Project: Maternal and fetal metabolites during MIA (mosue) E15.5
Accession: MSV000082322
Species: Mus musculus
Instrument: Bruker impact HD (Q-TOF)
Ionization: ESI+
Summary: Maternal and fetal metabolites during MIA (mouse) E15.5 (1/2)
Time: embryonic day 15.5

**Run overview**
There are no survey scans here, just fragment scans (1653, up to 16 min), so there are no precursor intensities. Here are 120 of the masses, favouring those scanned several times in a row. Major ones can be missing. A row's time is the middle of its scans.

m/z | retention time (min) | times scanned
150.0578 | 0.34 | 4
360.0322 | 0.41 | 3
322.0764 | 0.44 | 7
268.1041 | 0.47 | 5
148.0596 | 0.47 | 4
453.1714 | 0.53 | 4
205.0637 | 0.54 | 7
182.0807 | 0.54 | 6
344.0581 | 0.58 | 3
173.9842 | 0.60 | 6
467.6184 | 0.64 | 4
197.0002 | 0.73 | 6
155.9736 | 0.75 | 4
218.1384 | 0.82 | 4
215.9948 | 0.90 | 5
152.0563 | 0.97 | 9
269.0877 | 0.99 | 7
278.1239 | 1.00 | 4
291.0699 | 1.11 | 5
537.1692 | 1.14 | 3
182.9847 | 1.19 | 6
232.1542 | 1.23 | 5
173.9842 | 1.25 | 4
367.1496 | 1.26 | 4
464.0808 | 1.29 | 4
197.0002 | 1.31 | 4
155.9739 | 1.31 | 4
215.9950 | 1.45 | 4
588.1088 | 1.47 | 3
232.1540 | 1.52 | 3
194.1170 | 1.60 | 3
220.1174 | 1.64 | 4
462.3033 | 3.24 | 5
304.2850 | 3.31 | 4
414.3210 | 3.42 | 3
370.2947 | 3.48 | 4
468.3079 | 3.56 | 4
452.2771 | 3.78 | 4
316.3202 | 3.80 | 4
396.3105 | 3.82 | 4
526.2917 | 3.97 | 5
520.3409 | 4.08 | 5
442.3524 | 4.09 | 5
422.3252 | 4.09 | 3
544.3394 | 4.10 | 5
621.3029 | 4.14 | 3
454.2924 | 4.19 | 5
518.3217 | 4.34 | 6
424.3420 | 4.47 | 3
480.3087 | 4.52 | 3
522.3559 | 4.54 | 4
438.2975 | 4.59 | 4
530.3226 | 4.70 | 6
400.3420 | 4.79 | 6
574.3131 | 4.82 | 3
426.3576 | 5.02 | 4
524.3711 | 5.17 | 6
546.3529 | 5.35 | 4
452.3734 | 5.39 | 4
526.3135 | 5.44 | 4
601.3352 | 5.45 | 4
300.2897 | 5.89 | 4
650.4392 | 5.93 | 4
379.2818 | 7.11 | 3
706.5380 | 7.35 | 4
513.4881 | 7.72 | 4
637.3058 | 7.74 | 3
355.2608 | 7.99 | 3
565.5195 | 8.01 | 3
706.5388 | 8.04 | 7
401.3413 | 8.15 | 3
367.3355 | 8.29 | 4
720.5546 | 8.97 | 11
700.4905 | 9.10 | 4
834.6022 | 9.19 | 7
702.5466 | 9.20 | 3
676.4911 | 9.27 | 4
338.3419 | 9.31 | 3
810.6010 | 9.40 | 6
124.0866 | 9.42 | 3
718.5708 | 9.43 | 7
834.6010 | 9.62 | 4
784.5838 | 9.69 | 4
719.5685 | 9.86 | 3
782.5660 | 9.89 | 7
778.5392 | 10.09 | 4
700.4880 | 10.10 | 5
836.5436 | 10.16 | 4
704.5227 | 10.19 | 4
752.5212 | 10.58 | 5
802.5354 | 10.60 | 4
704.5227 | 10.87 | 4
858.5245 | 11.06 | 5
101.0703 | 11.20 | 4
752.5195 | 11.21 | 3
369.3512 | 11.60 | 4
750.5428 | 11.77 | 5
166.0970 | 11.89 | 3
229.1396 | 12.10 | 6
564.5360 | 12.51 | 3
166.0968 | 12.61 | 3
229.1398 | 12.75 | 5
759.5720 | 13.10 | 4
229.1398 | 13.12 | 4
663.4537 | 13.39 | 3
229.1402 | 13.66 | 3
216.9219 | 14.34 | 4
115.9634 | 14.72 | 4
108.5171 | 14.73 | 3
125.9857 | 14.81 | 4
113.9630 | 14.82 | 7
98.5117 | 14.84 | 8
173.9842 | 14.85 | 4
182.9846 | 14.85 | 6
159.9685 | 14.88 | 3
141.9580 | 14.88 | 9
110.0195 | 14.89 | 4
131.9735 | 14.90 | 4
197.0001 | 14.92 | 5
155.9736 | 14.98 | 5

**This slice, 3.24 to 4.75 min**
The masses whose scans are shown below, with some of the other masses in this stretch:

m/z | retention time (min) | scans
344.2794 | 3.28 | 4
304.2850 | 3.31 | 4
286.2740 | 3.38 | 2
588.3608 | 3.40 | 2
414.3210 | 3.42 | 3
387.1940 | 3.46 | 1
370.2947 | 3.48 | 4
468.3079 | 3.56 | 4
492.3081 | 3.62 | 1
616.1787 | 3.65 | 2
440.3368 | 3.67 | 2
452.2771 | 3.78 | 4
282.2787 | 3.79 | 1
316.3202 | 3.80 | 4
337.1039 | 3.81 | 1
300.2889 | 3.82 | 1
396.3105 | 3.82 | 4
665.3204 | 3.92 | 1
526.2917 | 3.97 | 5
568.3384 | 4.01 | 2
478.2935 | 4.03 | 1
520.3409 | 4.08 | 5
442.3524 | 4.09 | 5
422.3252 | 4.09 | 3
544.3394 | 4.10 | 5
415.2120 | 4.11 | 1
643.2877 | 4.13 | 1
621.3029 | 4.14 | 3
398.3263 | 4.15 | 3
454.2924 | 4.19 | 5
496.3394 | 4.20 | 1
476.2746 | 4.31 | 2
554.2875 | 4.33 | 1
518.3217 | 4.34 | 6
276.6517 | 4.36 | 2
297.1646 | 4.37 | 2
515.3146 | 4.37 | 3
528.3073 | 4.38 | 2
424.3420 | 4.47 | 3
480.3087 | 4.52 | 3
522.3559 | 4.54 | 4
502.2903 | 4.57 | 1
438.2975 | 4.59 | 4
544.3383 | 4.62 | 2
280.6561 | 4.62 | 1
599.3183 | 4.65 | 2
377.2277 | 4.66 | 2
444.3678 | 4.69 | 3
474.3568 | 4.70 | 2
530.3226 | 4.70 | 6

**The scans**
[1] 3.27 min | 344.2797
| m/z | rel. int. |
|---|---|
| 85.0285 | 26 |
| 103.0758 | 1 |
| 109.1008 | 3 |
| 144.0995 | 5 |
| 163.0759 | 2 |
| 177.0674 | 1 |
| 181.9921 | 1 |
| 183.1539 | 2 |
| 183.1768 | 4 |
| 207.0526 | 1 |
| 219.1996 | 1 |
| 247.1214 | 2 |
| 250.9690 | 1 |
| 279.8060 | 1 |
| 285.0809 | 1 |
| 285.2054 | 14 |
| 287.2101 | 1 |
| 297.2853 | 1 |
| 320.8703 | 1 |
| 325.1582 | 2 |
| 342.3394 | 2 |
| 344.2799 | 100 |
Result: Ion formula C19H38NO4+; adduct and structure open. Likely class: Fatty Acyls.
Peak assignments: 344.2799 = C19H38NO4+ precursor | 285.2054 = C16H29O4+ loss of C3H9N | 109.1008 = C8H13+ | 103.0758 = C5H11O2+ | 85.0285 = C4H5O2+

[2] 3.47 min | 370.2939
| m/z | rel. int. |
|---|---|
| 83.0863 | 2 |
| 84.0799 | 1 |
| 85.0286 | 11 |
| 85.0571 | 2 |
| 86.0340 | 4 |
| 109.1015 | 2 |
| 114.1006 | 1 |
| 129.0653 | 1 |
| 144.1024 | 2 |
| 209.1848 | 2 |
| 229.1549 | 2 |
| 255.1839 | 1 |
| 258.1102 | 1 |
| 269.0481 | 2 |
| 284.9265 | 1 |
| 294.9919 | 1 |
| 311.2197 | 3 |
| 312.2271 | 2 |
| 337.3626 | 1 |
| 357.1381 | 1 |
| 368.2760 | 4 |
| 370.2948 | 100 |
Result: Lipid: CAR 14:1 (C21H39NO4, [M+H]+).
Peak assignments: 370.2948 = C21H40NO4+ precursor | 311.2197 = C18H31O4+ loss of C3H9N | 144.1024 = C7H14NO2+ | 109.1015 = C8H13+ | 85.0286 = C4H5O2+ | 84.0799 = C5H10N+

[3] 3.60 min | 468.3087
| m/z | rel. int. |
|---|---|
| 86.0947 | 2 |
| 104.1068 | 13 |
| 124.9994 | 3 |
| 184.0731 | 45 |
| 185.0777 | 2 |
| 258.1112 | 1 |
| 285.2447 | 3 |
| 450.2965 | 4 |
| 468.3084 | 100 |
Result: [M+H]+ of LPC 14:0, C22H46NO7P (rule-based lipid annotation). The spectrum gives chain length, not branching or attachment site.
Peak assignments: 468.3084 = C22H47NO7P+ precursor | 450.2965 = C22H45NO6P+ loss of H2O | 184.0731 = C5H15NO4P+ | 124.9994 = C2H6O4P+ | 104.1068 = C5H14NO+

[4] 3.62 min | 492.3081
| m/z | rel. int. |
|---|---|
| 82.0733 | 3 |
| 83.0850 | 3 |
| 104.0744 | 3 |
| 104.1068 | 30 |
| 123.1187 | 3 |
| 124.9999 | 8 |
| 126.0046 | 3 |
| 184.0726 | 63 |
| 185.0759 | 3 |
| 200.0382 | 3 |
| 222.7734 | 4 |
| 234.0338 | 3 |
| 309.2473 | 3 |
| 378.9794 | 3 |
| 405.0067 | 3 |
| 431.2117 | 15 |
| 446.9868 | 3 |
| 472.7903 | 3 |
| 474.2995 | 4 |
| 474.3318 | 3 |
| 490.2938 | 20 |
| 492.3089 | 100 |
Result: lysophosphatidylcholine; LPC 16:2; C24H46NO7P; [M+H]+. The chain is known only by its carbons and double bonds.
Peak assignments: 492.3089 = C24H47NO7P+ precursor | 184.0726 = C5H15NO4P+ | 124.9999 = C2H6O4P+ | 104.1068 = C5H14NO+ | 83.0850 = C6H11+

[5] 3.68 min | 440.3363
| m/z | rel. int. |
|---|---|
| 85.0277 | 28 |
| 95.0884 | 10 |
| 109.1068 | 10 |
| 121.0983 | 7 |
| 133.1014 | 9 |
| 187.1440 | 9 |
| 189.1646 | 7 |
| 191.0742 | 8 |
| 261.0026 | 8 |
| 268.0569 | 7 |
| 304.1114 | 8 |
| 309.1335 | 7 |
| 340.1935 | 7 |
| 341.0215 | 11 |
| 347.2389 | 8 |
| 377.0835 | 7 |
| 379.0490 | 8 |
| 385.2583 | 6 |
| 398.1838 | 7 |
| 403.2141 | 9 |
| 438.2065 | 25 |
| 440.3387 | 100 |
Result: Level 3: CAR 18:2;O | C25H45NO5 | [M+H]+. The places of the oxygens and of any double bond are not determined.
Peak assignments: 440.3387 = C25H46NO5+ precursor | 133.1014 = C10H13+ | 85.0277 = C4H5O2+

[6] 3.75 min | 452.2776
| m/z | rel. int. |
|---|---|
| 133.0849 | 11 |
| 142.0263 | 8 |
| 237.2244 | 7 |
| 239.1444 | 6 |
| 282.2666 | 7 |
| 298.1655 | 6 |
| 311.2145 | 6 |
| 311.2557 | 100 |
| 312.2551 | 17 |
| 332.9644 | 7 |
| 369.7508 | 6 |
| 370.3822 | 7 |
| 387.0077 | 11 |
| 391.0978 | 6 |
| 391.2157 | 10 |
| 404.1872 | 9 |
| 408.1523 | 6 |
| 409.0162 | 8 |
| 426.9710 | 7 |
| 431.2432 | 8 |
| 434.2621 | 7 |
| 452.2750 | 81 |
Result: Level 3: LPE 16:1 | C21H42NO7P | [M+H]+. Double-bond position and branching are not determined.
Peak assignments: 452.2750 = C21H43NO7P+ precursor | 311.2557 = C19H35O3+ | 142.0263 = C2H9NO4P+ | 133.0849 = C6H13O3+

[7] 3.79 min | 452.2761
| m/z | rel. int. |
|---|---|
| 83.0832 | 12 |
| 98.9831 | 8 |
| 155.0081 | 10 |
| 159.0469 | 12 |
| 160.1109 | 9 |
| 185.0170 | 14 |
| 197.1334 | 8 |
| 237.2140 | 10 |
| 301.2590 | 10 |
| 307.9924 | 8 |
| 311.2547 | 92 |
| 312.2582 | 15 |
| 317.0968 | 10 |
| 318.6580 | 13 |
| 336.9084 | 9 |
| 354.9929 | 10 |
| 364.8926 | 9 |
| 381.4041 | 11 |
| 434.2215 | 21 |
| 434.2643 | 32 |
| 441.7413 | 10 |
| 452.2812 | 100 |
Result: lysophosphatidylethanolamine; LPE 16:1; C21H42NO7P; [M+H]+.
Peak assignments: 434.2643 = C21H41NO6P+ loss of H2O | 160.1109 = C11H14N+ | 98.9831 = H4O4P+

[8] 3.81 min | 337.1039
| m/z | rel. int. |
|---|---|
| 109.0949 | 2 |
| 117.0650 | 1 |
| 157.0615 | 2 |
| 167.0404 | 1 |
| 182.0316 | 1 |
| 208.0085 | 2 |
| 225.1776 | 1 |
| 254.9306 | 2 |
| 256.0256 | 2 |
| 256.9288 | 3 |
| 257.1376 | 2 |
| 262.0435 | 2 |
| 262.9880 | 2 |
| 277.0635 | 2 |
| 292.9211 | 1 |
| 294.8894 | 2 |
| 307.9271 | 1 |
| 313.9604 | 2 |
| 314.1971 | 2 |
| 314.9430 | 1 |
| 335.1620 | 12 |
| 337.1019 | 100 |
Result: Losses from the precursor: HPO3 to 257.1376. Fragments with one fitting formula: 117.0650 C4H9N2O2+. No formula scored well. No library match.

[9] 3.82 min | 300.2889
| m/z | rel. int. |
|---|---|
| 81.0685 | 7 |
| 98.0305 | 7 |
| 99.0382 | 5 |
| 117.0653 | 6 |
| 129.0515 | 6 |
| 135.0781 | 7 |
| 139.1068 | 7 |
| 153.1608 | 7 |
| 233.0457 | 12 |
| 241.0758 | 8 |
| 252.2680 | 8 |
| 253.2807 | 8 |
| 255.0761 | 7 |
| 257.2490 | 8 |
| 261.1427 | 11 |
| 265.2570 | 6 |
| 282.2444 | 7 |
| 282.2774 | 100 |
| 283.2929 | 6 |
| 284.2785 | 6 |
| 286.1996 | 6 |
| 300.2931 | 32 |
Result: Ion formula C18H38NO2+; adduct and structure open.
Peak assignments: 282.2774 = C18H36NO+ loss of H2O | 252.2680 = C17H34N+ loss of CH4O2

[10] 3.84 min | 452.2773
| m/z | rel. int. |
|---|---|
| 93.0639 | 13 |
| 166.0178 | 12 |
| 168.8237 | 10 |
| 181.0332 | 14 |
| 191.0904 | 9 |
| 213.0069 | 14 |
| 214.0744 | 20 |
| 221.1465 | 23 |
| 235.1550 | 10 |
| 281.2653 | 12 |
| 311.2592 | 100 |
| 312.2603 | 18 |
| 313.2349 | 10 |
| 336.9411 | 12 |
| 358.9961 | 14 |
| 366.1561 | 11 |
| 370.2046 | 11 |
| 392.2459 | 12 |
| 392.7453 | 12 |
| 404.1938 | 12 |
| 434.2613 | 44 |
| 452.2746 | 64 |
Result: Level 3: LPE 16:1 | C21H42NO7P | [M+H]+. The chain is known only by its carbons and double bonds.
Peak assignments: 452.2746 = C21H43NO7P+ precursor | 313.2349 = C18H33O4+ | 214.0744 = C10H15O3P+•

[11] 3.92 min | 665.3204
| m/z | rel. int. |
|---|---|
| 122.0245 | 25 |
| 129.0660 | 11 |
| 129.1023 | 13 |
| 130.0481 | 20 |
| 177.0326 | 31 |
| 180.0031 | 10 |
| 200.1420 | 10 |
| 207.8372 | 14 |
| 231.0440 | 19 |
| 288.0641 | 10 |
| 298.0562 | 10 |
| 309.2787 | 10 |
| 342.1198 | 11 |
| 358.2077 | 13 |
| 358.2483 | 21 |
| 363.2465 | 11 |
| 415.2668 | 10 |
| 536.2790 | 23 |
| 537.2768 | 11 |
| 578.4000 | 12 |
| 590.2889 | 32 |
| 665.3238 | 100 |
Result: Losses from the precursor: C2H5NO2 to 590.2889, C5H7NO3 to 536.2790. Fragments with one fitting formula: 129.1023 C6H13N2O+. No formula scored well. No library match.

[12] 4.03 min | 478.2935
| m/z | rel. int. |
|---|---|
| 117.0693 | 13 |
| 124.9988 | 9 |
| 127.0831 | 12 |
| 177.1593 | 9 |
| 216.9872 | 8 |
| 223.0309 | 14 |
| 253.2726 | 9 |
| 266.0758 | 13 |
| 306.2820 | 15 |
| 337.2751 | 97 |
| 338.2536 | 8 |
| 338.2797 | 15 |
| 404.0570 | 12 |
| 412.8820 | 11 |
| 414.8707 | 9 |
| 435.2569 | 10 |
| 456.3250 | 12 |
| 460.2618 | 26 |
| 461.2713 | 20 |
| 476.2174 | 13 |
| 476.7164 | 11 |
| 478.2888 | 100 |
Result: lysophosphatidylethanolamine; LPE 18:2; C23H44NO7P; [M+H]+. Double-bond position and branching are not determined.
Peak assignments: 478.2888 = C23H45NO7P+ precursor | 117.0693 = C9H9+

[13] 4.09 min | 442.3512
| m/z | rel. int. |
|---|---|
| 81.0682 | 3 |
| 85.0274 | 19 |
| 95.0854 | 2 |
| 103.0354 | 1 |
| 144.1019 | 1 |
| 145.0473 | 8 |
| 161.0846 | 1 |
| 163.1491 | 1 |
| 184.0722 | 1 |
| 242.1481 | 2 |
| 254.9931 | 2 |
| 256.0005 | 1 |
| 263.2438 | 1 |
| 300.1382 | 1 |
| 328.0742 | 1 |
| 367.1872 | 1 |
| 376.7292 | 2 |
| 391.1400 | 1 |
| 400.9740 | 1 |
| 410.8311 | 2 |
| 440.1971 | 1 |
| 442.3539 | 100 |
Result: [M+H]+ of CAR 18:1;O, C25H47NO5 (rule-based lipid annotation).
Peak assignments: 442.3539 = C25H48NO5+ precursor | 144.1019 = C7H14NO2+ | 95.0854 = C7H11+ | 85.0274 = C4H5O2+

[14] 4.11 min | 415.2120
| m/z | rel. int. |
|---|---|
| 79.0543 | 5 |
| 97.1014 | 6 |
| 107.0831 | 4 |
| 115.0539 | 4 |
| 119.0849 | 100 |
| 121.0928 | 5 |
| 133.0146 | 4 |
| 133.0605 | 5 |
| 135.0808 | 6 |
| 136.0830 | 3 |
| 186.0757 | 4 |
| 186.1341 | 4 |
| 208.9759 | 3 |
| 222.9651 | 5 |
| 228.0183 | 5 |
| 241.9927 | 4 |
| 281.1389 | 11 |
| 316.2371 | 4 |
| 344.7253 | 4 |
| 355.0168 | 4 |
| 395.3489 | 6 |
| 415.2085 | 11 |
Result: Fragments with one fitting formula: 119.0849 C9H11+, 97.1014 C7H13+, 79.0543 C6H7+. No formula scored well. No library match.

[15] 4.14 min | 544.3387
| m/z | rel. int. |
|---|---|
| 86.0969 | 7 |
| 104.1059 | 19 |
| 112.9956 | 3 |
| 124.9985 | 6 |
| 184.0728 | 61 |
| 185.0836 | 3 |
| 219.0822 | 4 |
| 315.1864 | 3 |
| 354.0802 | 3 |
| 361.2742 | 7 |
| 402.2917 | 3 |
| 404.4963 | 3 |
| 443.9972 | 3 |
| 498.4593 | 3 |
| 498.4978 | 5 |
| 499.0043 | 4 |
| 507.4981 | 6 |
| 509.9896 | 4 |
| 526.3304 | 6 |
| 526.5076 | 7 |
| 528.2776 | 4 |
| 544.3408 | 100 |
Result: lysophosphatidylcholine; LPC 20:4; C28H50NO7P; [M+H]+.
Peak assignments: 544.3408 = C28H51NO7P+ precursor | 361.2742 = C23H37O3+ | 184.0728 = C5H15NO4P+ | 124.9985 = C2H6O4P+ | 104.1059 = C5H14NO+ | 86.0969 = C5H12N+

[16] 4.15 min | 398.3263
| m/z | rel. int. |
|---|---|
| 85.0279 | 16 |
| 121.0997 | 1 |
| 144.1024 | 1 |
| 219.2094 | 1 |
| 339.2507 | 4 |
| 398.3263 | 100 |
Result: Level 3: CAR 16:1 | C23H43NO4 | [M+H]+.
Peak assignments: 398.3263 = C23H44NO4+ precursor | 339.2507 = C20H35O4+ loss of C3H9N | 219.2094 = C16H27+ | 85.0279 = C4H5O2+

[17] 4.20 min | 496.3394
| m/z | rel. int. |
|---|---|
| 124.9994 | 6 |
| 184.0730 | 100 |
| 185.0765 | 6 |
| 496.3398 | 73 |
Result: Ion formula C24H51NO7P+; adduct and structure open. Likely class: Glycerophospholipids.
Peak assignments: 496.3398 = C24H51NO7P+ precursor | 184.0730 = C5H15NO4P+ | 124.9994 = C2H6O4P+

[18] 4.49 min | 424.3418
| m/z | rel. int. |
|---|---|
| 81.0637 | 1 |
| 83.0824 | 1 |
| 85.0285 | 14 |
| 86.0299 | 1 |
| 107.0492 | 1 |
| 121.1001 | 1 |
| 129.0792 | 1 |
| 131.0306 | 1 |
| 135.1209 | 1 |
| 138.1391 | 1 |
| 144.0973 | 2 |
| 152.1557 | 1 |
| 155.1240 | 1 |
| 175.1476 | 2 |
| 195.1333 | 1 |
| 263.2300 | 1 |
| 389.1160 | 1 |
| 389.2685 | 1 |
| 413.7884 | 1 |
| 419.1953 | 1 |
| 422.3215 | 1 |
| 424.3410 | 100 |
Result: Ion formula C25H46NO4+; adduct and structure open. Likely class: Fatty Acyls.
Peak assignments: 424.3410 = C25H46NO4+ precursor | 175.1476 = C13H19+ | 121.1001 = C9H13+ | 107.0492 = C7H7O+ | 85.0285 = C4H5O2+

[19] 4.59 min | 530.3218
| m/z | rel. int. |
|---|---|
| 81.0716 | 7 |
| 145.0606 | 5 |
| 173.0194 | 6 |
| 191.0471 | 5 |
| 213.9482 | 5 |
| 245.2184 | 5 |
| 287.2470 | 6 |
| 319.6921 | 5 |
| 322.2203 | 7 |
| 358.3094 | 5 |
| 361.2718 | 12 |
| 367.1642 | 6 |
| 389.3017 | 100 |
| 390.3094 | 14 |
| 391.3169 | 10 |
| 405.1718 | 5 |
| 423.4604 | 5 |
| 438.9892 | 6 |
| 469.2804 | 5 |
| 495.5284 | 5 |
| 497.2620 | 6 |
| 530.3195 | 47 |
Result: Lipid: LPE 22:4 (C27H48NO7P, [M+H]+). The chain is known only by its carbons and double bonds.
Peak assignments: 530.3195 = C27H49NO7P+ precursor | 390.3094 = C25H42O3+• | 389.3017 = C25H41O3+ | 361.2718 = C23H37O3+ | 358.3094 = C24H40NO+ | 191.0471 = C7H12O4P+ | 173.0194 = C3H10O6P+

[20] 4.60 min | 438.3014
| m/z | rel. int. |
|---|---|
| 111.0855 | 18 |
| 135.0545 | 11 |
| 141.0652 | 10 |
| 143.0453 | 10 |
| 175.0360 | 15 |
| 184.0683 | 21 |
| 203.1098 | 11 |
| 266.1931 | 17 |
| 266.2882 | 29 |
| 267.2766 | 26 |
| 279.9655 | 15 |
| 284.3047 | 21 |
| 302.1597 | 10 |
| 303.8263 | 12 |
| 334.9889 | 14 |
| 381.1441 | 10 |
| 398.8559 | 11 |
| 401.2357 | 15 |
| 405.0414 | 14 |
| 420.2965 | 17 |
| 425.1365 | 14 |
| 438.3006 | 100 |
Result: Fragments with one fitting formula: 141.0652 C6H9N2O2+. No formula scored well. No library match.

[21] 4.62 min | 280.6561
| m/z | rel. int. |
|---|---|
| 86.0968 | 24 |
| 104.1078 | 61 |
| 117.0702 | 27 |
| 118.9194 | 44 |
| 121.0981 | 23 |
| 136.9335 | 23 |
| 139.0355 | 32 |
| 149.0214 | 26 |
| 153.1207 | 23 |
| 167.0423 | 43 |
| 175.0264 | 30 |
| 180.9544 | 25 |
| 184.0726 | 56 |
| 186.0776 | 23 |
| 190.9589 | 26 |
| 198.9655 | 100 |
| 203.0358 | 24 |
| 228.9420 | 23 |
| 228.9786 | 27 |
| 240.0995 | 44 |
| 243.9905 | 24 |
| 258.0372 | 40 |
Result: No formula scored well. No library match.

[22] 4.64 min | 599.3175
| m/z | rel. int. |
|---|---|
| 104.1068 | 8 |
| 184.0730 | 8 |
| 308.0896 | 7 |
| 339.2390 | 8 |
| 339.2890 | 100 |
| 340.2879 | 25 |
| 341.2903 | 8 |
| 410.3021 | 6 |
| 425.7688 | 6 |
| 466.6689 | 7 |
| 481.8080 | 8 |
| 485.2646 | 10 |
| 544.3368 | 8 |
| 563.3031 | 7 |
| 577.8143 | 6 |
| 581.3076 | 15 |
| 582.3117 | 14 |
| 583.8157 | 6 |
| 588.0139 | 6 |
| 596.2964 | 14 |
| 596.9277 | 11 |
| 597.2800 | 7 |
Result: Tentatively the lipid LPI 18:1 (C27H51O12P, [M+H]+). A better scan would help confirm this.
Peak assignments: 581.3076 = C27H50O11P+ loss of H2O | 485.2646 = C25H42O7P+ | 339.2890 = C21H39O3+

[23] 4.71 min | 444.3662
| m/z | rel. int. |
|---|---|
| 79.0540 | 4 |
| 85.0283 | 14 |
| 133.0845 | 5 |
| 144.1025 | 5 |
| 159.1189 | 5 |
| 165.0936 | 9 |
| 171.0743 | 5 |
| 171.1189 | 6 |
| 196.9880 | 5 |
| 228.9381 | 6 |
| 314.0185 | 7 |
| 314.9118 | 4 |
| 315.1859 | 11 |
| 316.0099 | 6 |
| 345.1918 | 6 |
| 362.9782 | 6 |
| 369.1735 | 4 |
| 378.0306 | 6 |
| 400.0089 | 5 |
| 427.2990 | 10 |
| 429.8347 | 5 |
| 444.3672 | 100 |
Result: acylcarnitine; CAR 18:0;O; C25H49NO5; [M+H]+. Only the carbons, unsaturation and extra oxygens of the chain are known.
Peak assignments: 444.3672 = C25H50NO5+ precursor | 85.0283 = C4H5O2+ | 79.0540 = C6H7+

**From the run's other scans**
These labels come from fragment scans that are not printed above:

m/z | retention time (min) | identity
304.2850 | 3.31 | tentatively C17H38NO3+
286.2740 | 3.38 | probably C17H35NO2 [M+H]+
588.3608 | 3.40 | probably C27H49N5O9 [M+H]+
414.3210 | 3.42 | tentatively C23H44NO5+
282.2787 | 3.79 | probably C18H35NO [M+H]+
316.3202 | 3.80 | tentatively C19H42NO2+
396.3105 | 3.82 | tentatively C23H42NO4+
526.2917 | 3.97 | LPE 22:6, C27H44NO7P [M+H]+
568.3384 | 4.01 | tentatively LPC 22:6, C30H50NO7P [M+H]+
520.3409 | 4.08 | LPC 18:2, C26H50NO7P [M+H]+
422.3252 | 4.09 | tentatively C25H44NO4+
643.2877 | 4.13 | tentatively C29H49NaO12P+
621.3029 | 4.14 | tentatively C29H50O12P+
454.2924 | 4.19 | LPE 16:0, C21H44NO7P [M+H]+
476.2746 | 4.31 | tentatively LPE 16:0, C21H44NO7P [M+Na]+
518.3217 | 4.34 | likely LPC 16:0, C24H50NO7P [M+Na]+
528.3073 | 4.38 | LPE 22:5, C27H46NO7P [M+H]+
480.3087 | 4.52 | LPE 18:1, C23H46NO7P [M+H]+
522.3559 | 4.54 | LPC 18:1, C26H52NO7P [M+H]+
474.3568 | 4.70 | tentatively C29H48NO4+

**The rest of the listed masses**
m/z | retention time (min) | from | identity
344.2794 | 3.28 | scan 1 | C19H38NO4+
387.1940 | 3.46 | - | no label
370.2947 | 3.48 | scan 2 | CAR 14:1, C21H39NO4 [M+H]+
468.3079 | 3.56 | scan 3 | LPC 14:0, C22H46NO7P [M+H]+
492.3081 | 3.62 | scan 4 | LPC 16:2, C24H46NO7P [M+H]+
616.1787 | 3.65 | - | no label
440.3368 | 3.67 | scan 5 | CAR 18:2;O, C25H45NO5 [M+H]+
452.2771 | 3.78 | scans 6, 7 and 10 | LPE 16:1, C21H42NO7P [M+H]+
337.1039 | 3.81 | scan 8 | no label
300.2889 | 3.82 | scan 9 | C18H38NO2+
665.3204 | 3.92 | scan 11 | no label
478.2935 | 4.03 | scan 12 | LPE 18:2, C23H44NO7P [M+H]+
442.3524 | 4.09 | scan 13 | CAR 18:1;O, C25H47NO5 [M+H]+
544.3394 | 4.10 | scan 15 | LPC 20:4, C28H50NO7P [M+H]+
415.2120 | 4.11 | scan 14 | no label
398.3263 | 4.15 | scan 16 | CAR 16:1, C23H43NO4 [M+H]+
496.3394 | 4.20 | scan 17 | C24H51NO7P+
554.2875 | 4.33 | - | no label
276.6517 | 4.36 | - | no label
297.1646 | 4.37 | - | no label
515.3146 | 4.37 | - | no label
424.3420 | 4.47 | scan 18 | C25H46NO4+
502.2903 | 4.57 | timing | probably [M+Na]+ of the molecule that gives 480.3087 (LPE 18:1)
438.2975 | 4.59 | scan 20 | no label
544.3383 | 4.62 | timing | probably [M+Na]+ of the molecule that gives 522.3559 (LPC 18:1)
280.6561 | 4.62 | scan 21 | no label
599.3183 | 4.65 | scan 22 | tentatively LPI 18:1, C27H51O12P [M+H]+
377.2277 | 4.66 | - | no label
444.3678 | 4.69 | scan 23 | CAR 18:0;O, C25H49NO5 [M+H]+
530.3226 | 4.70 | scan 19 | LPE 22:4, C27H48NO7P [M+H]+

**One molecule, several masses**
- At 4.52 min, 2 masses probably come from one molecule, LPE 18:1 (C23H46NO7P): 480.3087 [M+H]+ and 502.2903 [M+Na]+.
- At 4.54 min, 2 masses probably come from one molecule, LPC 18:1 (C26H52NO7P): 522.3559 [M+H]+ and 544.3383 [M+Na]+.